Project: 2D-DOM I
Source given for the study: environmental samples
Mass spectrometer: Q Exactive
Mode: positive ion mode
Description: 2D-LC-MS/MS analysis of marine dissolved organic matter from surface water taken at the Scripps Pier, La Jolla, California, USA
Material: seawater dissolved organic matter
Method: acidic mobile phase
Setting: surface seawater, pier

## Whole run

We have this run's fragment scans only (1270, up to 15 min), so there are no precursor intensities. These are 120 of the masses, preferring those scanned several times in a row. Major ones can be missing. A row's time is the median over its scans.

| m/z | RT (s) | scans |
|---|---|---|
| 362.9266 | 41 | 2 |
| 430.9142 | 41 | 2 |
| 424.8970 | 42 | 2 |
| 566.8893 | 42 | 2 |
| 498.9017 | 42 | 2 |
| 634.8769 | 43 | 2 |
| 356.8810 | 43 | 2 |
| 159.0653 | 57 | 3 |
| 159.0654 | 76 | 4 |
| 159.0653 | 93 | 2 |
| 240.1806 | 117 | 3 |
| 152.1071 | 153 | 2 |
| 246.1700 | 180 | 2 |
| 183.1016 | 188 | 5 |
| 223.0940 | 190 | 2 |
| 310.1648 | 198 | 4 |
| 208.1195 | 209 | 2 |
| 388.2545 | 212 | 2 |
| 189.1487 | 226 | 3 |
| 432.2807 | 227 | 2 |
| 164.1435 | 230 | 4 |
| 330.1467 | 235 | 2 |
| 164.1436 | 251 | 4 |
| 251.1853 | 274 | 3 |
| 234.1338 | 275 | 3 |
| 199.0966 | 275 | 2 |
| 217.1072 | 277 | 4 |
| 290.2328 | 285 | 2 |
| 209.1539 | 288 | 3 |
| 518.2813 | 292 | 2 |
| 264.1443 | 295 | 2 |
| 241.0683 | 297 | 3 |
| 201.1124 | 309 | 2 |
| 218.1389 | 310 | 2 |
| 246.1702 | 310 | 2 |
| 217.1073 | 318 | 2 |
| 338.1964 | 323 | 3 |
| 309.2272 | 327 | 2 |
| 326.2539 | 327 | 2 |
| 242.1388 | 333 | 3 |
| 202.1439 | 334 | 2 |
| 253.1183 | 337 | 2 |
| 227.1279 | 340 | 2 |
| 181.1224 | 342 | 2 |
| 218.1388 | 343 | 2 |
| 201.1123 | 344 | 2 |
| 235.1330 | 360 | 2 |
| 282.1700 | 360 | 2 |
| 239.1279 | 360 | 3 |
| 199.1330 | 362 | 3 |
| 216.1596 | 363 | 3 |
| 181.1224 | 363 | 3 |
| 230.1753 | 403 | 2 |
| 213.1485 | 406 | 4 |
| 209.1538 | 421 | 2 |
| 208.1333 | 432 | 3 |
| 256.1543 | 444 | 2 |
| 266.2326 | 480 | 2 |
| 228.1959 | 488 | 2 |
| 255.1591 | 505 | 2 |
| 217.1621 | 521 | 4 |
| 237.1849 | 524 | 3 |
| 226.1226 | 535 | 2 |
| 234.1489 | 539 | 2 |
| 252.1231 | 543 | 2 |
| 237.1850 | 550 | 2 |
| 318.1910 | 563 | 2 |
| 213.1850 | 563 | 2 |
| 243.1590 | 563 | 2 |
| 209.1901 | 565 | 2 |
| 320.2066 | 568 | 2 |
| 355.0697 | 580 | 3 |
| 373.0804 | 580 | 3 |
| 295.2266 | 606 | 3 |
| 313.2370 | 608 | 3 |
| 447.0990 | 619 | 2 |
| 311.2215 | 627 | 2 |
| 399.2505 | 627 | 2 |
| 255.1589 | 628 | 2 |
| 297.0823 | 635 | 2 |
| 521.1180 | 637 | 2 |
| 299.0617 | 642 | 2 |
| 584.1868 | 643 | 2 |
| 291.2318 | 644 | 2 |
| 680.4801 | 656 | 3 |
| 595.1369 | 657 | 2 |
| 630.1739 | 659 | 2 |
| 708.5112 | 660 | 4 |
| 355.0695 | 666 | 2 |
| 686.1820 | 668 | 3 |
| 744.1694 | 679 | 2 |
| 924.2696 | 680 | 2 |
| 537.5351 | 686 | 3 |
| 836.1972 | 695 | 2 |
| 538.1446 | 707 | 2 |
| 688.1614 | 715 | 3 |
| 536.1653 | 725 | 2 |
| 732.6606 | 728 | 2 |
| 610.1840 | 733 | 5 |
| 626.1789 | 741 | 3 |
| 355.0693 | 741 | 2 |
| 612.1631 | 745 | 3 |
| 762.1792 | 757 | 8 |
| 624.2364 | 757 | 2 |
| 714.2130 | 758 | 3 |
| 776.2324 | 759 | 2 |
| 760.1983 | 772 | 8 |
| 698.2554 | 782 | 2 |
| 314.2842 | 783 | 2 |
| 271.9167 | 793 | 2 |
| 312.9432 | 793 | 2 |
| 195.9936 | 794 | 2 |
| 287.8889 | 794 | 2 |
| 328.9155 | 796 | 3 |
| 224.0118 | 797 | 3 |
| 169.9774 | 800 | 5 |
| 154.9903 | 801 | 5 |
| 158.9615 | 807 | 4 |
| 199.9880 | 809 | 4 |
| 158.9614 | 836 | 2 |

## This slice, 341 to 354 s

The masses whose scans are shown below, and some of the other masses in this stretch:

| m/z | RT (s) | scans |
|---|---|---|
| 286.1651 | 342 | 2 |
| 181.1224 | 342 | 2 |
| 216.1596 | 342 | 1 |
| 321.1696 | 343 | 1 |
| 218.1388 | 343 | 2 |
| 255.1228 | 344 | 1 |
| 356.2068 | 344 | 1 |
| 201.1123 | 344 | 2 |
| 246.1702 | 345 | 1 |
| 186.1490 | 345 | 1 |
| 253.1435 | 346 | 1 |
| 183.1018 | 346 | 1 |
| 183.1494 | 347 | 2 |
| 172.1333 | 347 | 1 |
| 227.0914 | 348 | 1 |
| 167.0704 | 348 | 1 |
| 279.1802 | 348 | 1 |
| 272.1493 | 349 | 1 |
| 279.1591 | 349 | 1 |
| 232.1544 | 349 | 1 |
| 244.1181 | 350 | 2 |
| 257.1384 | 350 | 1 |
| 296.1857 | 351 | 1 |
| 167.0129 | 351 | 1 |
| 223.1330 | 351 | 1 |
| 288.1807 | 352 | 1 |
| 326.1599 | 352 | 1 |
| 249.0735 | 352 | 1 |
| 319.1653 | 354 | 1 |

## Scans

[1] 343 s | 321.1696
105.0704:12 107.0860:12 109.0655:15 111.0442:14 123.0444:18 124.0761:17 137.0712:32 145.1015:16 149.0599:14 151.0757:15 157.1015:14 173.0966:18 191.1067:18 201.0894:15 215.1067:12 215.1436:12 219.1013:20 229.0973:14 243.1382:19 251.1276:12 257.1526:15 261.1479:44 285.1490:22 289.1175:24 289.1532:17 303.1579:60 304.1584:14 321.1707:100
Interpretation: Tentative composition C18H25O5+. Confidence 0.89.
Peak assignments:
  321.1707: C18H25O5+ (precursor)
  285.1490: C18H21O3+ loss of 2 H2O
  251.1276: C14H19O4+ loss of C4H6O
  243.1382: C16H19O2+ loss of C2H6O3
  219.1013: C13H15O3+
  215.1436: C15H19O+
  215.1067: C14H15O2+
  191.1067: C12H15O2+
  173.0966: C12H13O+
  157.1015: C12H13+
  151.0757: C9H11O2+
  149.0599: C9H9O2+
  145.1015: C11H13+
  123.0444: C7H7O2+
  111.0442: C6H7O2+
  109.0655: C7H9O+
  107.0860: C8H11+
  105.0704: C8H9+

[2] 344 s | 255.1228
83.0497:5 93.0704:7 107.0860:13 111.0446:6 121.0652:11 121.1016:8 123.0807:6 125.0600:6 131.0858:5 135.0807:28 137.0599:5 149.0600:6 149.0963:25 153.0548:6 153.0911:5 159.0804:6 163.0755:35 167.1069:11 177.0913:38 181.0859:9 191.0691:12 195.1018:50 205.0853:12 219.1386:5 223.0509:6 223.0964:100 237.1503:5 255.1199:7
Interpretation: C13H19O5+; most likely C13H18O5 as [M+H]+. No structure assigned. Confidence 0.89.
Peak assignments:
  223.0964: C12H15O4+ loss of CH4O
  205.0853: C12H13O3+
  195.1018: C11H15O3+ loss of C2H4O2
  181.0859: C10H13O3+ loss of C3H6O2
  177.0913: C11H13O2+ loss of C2H6O3
  167.1069: C10H15O2+ loss of C3H4O3
  163.0755: C10H11O2+ loss of C3H8O3
  159.0804: C11H11O+
  153.0911: C9H13O2+
  153.0548: C8H9O3+
  149.0963: C10H13O+
  149.0600: C9H9O2+
  137.0599: C8H9O2+
  135.0807: C9H11O+
  131.0858: C10H11+
  125.0600: C7H9O2+
  123.0807: C8H11O+
  121.1016: C9H13+
  121.0652: C8H9O+
  111.0446: C6H7O2+
  107.0860: C8H11+
  93.0704: C7H9+
  83.0497: C5H7O+

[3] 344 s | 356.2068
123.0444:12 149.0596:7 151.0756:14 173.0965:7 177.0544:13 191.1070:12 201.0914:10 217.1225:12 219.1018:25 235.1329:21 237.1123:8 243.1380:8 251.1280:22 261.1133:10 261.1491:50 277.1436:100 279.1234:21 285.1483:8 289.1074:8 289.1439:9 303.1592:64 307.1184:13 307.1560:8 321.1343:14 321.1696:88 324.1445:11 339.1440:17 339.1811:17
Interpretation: C18H30NO6+; most likely C18H26O6 as [M+NH4]+. No structure assigned. Confidence 0.91.
Peak assignments:
  339.1811: C18H27O6+ loss of NH3
  321.1696: C18H25O5+ loss of H2O + NH3
  303.1592: C18H23O4+ loss of 2 H2O + NH3
  289.1439: C17H21O4+
  285.1483: C18H21O3+
  279.1234: C15H19O5+
  277.1436: C16H21O4+
  261.1491: C16H21O3+
  261.1133: C15H17O4+
  251.1280: C14H19O4+
  243.1380: C16H19O2+
  237.1123: C13H17O4+
  235.1329: C14H19O3+
  191.1070: C12H15O2+
  177.0544: C10H9O3+
  173.0965: C12H13O+
  151.0756: C9H11O2+
  149.0596: C9H9O2+
  123.0444: C7H7O2+

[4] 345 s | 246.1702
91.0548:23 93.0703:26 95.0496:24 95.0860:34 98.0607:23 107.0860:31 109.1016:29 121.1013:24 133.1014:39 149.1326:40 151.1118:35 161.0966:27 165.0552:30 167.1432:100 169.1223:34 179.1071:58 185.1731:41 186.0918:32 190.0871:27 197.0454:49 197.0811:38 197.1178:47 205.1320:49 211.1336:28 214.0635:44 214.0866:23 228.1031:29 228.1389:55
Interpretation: Composition C12H24NO4+; not identified further. Confidence 0.98.
Peak assignments:
  211.1336: C12H19O3+ loss of H2O + NH3
  197.1178: C11H17O3+
  179.1071: C11H15O2+
  169.1223: C10H17O2+ loss of C2H7NO2
  167.1432: C11H19O+ loss of CH5NO3
  161.0966: C11H13O+
  151.1118: C10H15O+
  149.1326: C11H17+
  133.1014: C10H13+
  121.1013: C9H13+
  109.1016: C8H13+
  107.0860: C8H11+
  95.0860: C7H11+
  95.0496: C6H7O+
  93.0703: C7H9+
  91.0548: C7H7+

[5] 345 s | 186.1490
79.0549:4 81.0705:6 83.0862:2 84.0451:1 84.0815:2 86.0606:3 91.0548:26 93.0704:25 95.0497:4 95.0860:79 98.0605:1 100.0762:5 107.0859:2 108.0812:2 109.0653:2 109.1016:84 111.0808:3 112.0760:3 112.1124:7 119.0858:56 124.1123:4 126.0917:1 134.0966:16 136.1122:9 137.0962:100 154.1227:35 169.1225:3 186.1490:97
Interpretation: Composition C10H20NO2+; not identified further. Confidence 1.00.
Peak assignments:
  186.1490: C10H20NO2+ (precursor)
  154.1227: C9H16NO+ loss of CH4O
  137.0962: C9H13O+
  136.1122: C9H14N+
  134.0966: C9H12N+
  119.0858: C9H11+
  112.1124: C7H14N+ loss of C3H6O2
  109.1016: C8H13+ loss of C2H7NO2
  100.0762: C5H10NO+ loss of C5H10O
  95.0860: C7H11+ loss of C3H9NO2
  93.0704: C7H9+
  91.0548: C7H7+
  81.0705: C6H9+

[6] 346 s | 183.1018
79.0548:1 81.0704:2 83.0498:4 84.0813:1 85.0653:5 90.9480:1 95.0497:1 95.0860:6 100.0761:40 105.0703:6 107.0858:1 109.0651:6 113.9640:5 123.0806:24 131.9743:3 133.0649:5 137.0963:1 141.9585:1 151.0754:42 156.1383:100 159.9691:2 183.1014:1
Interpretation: Composition C10H15O3+; not identified further. Much of the strong signal is not assigned to this ion.

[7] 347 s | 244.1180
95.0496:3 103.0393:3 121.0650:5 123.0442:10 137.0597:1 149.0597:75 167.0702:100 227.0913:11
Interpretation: Composition C11H18NO5+; not identified further. Confidence 1.00.
Peak assignments:
  227.0913: C11H15O5+ loss of NH3
  167.0702: C9H11O3+ loss of C2H7NO2
  149.0597: C9H9O2+
  123.0442: C7H7O2+
  121.0650: C8H9O+

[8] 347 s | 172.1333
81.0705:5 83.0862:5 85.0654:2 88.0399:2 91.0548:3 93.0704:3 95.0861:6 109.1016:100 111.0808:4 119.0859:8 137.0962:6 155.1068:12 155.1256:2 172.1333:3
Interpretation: Composition C9H18NO2+; not identified further. Confidence 1.00.
Peak assignments:
  172.1333: C9H18NO2+ (precursor)
  155.1068: C9H15O2+ loss of NH3
  137.0962: C9H13O+ loss of H2O + NH3
  119.0859: C9H11+ loss of 2 H2O + NH3
  109.1016: C8H13+ loss of CH5NO2
  95.0861: C7H11+ loss of C2H7NO2
  83.0862: C6H11+ loss of C3H7NO2
  81.0705: C6H9+ loss of C3H9NO2

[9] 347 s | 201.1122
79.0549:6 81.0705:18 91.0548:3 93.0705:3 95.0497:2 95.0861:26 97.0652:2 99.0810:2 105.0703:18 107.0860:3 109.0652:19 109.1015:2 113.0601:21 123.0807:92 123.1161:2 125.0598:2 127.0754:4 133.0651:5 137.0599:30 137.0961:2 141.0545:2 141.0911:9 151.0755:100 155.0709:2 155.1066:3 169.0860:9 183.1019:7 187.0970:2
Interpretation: C10H17O4+; most likely C10H16O4 as [M+H]+. No structure assigned. Confidence 0.86.
Peak assignments:
  183.1019: C10H15O3+ loss of H2O
  169.0860: C9H13O3+ loss of CH4O
  151.0755: C9H11O2+
  141.0911: C8H13O2+ loss of C2H4O2
  137.0599: C8H9O2+
  133.0651: C9H9O+
  123.0807: C8H11O+ loss of C2H6O3
  113.0601: C6H9O2+ loss of C4H8O2
  109.0652: C7H9O+ loss of C3H8O3
  105.0703: C8H9+
  95.0861: C7H11+
  81.0705: C6H9+
  79.0549: C6H7+

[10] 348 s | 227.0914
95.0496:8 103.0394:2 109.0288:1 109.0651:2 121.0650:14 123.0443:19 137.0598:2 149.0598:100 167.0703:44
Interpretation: C11H15O5+; most likely C11H14O5 as [M+H]+. No structure assigned. Confidence 1.00.
Peak assignments:
  167.0703: C9H11O3+ loss of C2H4O2
  149.0598: C9H9O2+ loss of C2H6O3
  123.0443: C7H7O2+
  121.0650: C8H9O+
  95.0496: C6H7O+

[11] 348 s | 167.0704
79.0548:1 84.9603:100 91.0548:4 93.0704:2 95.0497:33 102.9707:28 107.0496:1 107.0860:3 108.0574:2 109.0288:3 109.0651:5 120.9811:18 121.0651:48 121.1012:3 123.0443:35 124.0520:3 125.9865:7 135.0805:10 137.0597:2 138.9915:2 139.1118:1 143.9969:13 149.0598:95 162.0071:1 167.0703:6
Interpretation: C9H11O3+; most likely C9H10O3 as [M+H]+. No structure assigned. Confidence 0.88.
Peak assignments:
  167.0703: C9H11O3+ (precursor)
  149.0598: C9H9O2+ loss of H2O
  123.0443: C7H7O2+ loss of C2H4O
  121.0651: C8H9O+ loss of CH2O2
  109.0651: C7H9O+ loss of C2H2O2
  95.0497: C6H7O+ loss of C3H4O2
  91.0548: C7H7+ loss of C2H4O3
Candidates for C9H10O3 [M+H]+, with the chance of each:
  2-(4-methoxyphenoxy)acetaldehyde, COc1ccc(OCC=O)cc1: 0.24
  something else: 0.76

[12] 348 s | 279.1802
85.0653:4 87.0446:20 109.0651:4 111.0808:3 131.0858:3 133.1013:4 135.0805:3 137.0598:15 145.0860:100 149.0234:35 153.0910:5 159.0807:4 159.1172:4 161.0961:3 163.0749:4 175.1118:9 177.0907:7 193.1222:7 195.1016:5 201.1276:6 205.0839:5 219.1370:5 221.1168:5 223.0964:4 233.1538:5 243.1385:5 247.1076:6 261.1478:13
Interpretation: C13H27O6+; most likely C13H26O6 as [M+H]+. No structure assigned. Confidence 0.83.
Peak assignments:
  195.1016: C11H15O3+
  193.1222: C12H17O2+
  177.0907: C11H13O2+
  175.1118: C12H15O+
  153.0910: C9H13O2+
  145.0860: C7H13O3+
  137.0598: C8H9O2+
  133.1013: C10H13+
  109.0651: C7H9O+
  87.0446: C4H7O2+

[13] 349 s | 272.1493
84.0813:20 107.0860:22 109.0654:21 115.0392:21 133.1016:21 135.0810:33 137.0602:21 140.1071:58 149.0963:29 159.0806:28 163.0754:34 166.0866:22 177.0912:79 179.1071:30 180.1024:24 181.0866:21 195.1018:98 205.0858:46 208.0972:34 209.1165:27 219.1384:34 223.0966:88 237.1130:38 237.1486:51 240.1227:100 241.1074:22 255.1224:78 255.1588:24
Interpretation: Appears at about the same time as scan 2, and the two masses fit one molecule, C13H18O5, as [M+H]+ there and [M+NH4]+ here. So this ion is probably C13H22NO5+.
Peak assignments:
  255.1224: C13H19O5+ loss of NH3
  241.1074: C12H17O5+ loss of CH5N
  240.1227: C12H18NO4+ loss of CH4O
  237.1130: C13H17O4+ loss of H2O + NH3
  223.0966: C12H15O4+
  208.0972: C11H14NO3+
  205.0858: C12H13O3+
  195.1018: C11H15O3+ loss of C2H7NO2
  181.0866: C10H13O3+ loss of C3H9NO2
  180.1024: C10H14NO2+ loss of C3H8O3
  179.1071: C11H15O2+ loss of C2H7NO3
  177.0912: C11H13O2+
  166.0866: C9H12NO2+
  163.0754: C10H11O2+
  159.0806: C11H11O+
  149.0963: C10H13O+
  137.0602: C8H9O2+
  135.0810: C9H11O+
  133.1016: C10H13+
  115.0392: C5H7O3+
  109.0654: C7H9O+
  107.0860: C8H11+

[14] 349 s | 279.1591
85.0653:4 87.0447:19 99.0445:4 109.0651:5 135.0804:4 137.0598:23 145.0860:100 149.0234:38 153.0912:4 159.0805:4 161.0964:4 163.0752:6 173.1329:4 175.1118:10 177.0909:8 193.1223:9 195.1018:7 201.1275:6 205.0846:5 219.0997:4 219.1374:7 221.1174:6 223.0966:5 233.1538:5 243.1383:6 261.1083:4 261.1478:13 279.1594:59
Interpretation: Composition C16H23O4+; not identified further. Confidence 1.00.
Peak assignments:
  279.1594: C16H23O4+ (precursor)
  243.1383: C16H19O2+ loss of 2 H2O
  233.1538: C15H21O2+ loss of CH2O2
  223.0966: C12H15O4+ loss of C4H8
  221.1174: C13H17O3+ loss of C3H6O
  201.1275: C14H17O+ loss of C2H6O3
  195.1018: C11H15O3+ loss of C5H8O
  193.1223: C12H17O2+ loss of C4H6O2
  177.0909: C11H13O2+
  175.1118: C12H15O+
  163.0752: C10H11O2+
  161.0964: C11H13O+
  149.0234: C8H5O3+
  145.0860: C7H13O3+
  137.0598: C8H9O2+
  135.0804: C9H11O+
  109.0651: C7H9O+
  87.0447: C4H7O2+

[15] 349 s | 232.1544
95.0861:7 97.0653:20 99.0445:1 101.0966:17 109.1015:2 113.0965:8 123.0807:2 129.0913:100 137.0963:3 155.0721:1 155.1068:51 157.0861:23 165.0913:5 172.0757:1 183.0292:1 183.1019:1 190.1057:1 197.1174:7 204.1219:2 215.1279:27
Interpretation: Composition C11H22NO4+; not identified further. Confidence 1.00.
Peak assignments:
  215.1279: C11H19O4+ loss of NH3
  197.1174: C11H17O3+ loss of H2O + NH3
  165.0913: C10H13O2+
  157.0861: C8H13O3+ loss of C3H9NO
  155.1068: C9H15O2+ loss of C2H7NO2
  129.0913: C7H13O2+
  113.0965: C7H13O+
  101.0966: C6H13O+
  97.0653: C6H9O+
  95.0861: C7H11+

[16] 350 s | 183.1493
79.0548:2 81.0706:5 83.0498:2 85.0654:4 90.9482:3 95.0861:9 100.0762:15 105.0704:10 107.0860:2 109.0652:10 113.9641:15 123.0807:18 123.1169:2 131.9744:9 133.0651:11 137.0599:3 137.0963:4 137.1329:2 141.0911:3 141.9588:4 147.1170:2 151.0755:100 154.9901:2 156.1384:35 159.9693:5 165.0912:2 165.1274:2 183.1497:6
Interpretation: Tentative composition C10H19N2O+. This scan alone may not settle the call. Much of the strong signal is not assigned to this ion.

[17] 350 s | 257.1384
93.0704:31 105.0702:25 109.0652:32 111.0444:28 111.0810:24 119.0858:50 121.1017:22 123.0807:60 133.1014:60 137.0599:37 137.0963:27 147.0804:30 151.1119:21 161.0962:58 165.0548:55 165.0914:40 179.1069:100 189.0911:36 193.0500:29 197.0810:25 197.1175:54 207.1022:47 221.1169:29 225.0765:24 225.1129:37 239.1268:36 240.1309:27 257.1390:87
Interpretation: Composition C13H21O5+; not identified further. Confidence 1.00.
Peak assignments:
  257.1390: C13H21O5+ (precursor)
  225.1129: C12H17O4+ loss of CH4O
  221.1169: C13H17O3+ loss of 2 H2O
  207.1022: C12H15O3+
  197.1175: C11H17O3+ loss of C2H4O2
  197.0810: C10H13O4+ loss of C3H8O
  189.0911: C12H13O2+
  179.1069: C11H15O2+ loss of C2H6O3
  165.0914: C10H13O2+ loss of C3H8O3
  161.0962: C11H13O+
  151.1119: C10H15O+
  147.0804: C10H11O+
  137.0963: C9H13O+
  137.0599: C8H9O2+
  133.1014: C10H13+
  123.0807: C8H11O+
  121.1017: C9H13+
  119.0858: C9H11+
  111.0810: C7H11O+
  111.0444: C6H7O2+
  109.0652: C7H9O+
  105.0702: C8H9+
  93.0704: C7H9+

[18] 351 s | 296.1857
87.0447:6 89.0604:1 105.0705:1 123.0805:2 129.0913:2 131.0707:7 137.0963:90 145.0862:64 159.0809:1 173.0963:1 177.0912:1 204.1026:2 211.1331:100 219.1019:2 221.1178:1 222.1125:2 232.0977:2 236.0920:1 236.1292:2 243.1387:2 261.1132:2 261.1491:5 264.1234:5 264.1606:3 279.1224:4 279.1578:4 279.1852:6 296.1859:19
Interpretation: Composition C16H26NO4+; not identified further. Confidence 1.00.
Peak assignments:
  296.1859: C16H26NO4+ (precursor)
  261.1491: C16H21O3+ loss of H2O + NH3
  211.1331: C12H19O3+ loss of C4H7NO
  145.0862: C7H13O3+
  137.0963: C9H13O+
  131.0707: C6H11O3+
  87.0447: C4H7O2+

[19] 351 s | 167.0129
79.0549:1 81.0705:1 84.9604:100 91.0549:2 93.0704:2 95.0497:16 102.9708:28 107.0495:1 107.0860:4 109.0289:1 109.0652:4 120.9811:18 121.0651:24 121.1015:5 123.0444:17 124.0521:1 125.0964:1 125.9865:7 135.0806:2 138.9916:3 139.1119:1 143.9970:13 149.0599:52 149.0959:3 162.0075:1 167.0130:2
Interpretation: Reads as inorganic or metal-containing ion. This scan alone may not settle the call. Confidence 0.78.

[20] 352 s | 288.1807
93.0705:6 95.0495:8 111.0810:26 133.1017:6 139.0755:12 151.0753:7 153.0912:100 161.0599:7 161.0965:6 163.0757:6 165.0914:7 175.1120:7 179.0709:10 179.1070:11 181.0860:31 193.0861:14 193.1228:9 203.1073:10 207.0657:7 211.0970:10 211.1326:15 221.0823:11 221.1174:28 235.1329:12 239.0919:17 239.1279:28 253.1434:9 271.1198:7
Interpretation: C14H26NO5+; most likely C14H22O5 as [M+NH4]+. No structure assigned. Confidence 0.98.
Peak assignments:
  253.1434: C14H21O4+ loss of H2O + NH3
  239.1279: C13H19O4+
  235.1329: C14H19O3+ loss of 2 H2O + NH3
  221.1174: C13H17O3+
  211.1326: C12H19O3+ loss of C2H7NO2
  211.0970: C11H15O4+
  203.1073: C13H15O2+
  193.1228: C12H17O2+
  193.0861: C11H13O3+
  179.1070: C11H15O2+
  175.1120: C12H15O+
  161.0965: C11H13O+
  153.0912: C9H13O2+
  151.0753: C9H11O2+
  139.0755: C8H11O2+
  133.1017: C10H13+
  111.0810: C7H11O+
  95.0495: C6H7O+
  93.0705: C7H9+

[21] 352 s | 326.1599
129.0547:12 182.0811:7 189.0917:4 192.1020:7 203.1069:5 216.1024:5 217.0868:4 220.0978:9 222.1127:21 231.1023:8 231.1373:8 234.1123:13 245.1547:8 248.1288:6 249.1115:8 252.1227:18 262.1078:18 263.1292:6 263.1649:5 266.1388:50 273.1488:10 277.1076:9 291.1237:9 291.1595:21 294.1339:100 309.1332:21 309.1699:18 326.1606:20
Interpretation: Composition C16H24NO6+; not identified further. Confidence 1.00.
Peak assignments:
  326.1606: C16H24NO6+ (precursor)
  309.1332: C16H21O6+ loss of NH3
  294.1339: C15H20NO5+ loss of CH4O
  291.1237: C16H19O5+ loss of H2O + NH3
  277.1076: C15H17O5+
  266.1388: C14H20NO4+ loss of C2H4O2
  263.1292: C15H19O4+ loss of CH5NO2
  262.1078: C14H16NO4+
  252.1227: C13H18NO4+ loss of C3H6O2
  248.1288: C14H18NO3+ loss of C2H6O3
  234.1123: C13H16NO3+ loss of C3H8O3
  231.1023: C14H15O3+
  222.1127: C12H16NO3+
  220.0978: C12H14NO3+
  217.0868: C13H13O3+
  216.1024: C13H14NO2+
  203.1069: C13H15O2+
  192.1020: C11H14NO2+
  189.0917: C12H13O2+
  182.0811: C9H12NO3+
  129.0547: C6H9O3+

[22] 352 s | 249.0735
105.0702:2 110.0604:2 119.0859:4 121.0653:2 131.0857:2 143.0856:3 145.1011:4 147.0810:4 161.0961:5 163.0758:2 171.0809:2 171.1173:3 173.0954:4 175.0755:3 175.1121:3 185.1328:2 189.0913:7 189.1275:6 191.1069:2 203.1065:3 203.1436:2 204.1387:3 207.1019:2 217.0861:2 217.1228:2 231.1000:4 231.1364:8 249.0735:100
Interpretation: Elutes with scan 10, and the two masses fit one molecule, C11H14O5, as [M+H]+ there and [M+Na]+ here. The ion is then C11H14NaO5+.

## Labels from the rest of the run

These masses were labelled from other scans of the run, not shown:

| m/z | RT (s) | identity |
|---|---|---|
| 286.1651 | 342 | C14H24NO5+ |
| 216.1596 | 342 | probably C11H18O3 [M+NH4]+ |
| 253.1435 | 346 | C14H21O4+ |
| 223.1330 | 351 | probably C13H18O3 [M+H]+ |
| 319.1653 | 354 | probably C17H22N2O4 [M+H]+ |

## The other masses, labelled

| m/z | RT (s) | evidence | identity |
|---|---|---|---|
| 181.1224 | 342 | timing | probably [M+H-H2O]+ of the molecule that gives 216.1596 (C11H18O3) |
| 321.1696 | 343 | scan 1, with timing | probably [M+H-H2O]+ of the molecule that gives 356.2068 (C18H26O6) |
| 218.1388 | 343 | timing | probably [M+NH4]+ of the molecule that gives 201.1123 (C10H16O4) |
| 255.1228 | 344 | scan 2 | probably C13H18O5 [M+H]+ |
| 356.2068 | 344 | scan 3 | probably C18H26O6 [M+NH4]+ |
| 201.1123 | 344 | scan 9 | probably C10H16O4 [M+H]+ |
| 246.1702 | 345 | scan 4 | C12H24NO4+ |
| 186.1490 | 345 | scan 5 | C10H20NO2+ |
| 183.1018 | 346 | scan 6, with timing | probably [M+H-H2O]+ of the molecule that gives 201.1123 (C10H16O4) |
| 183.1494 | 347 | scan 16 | tentatively C10H19N2O+ (the spectrum may be mixed) |
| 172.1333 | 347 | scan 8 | C9H18NO2+ |
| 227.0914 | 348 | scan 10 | probably C11H14O5 [M+H]+ |
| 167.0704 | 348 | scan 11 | probably C9H10O3 [M+H]+ |
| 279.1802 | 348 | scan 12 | probably C13H26O6 [M+H]+ |
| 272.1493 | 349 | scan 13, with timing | probably [M+NH4]+ of the molecule that gives 255.1228 (C13H18O5) |
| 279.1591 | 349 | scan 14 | C16H23O4+ |
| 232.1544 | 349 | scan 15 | C11H22NO4+ |
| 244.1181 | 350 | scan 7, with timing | probably [M+NH4]+ of the molecule that gives 227.0914 (C11H14O5) |
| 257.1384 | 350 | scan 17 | C13H21O5+ |
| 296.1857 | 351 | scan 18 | C16H26NO4+ |
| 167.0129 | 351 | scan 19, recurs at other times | probably an inorganic or metal-containing ion (perhaps background, or a peak's tail) |
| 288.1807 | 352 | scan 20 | probably C14H22O5 [M+NH4]+ |
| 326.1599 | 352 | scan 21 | C16H24NO6+ |
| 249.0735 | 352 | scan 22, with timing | probably [M+Na]+ of the molecule that gives 227.0914 (C11H14O5) |

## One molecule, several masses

- At 342 s, 2 masses probably come from one molecule, C11H18O3: 216.1596 [M+NH4]+ and 181.1224 [M+H-H2O]+.
- At 344 s, 2 masses probably come from one molecule, C13H18O5: 255.1228 [M+H]+ and 272.1493 [M+NH4]+.
- At 344 s, 2 masses probably come from one molecule, C18H26O6: 356.2068 [M+NH4]+ and 321.1696 [M+H-H2O]+.
- At 344 s, 3 masses probably come from one molecule, C10H16O4: 201.1123 [M+H]+, 218.1388 [M+NH4]+ and 183.1018 [M+H-H2O]+.
- At 348 s, 3 masses probably come from one molecule, C11H14O5: 227.0914 [M+H]+, 249.0735 [M+Na]+ and 244.1181 [M+NH4]+.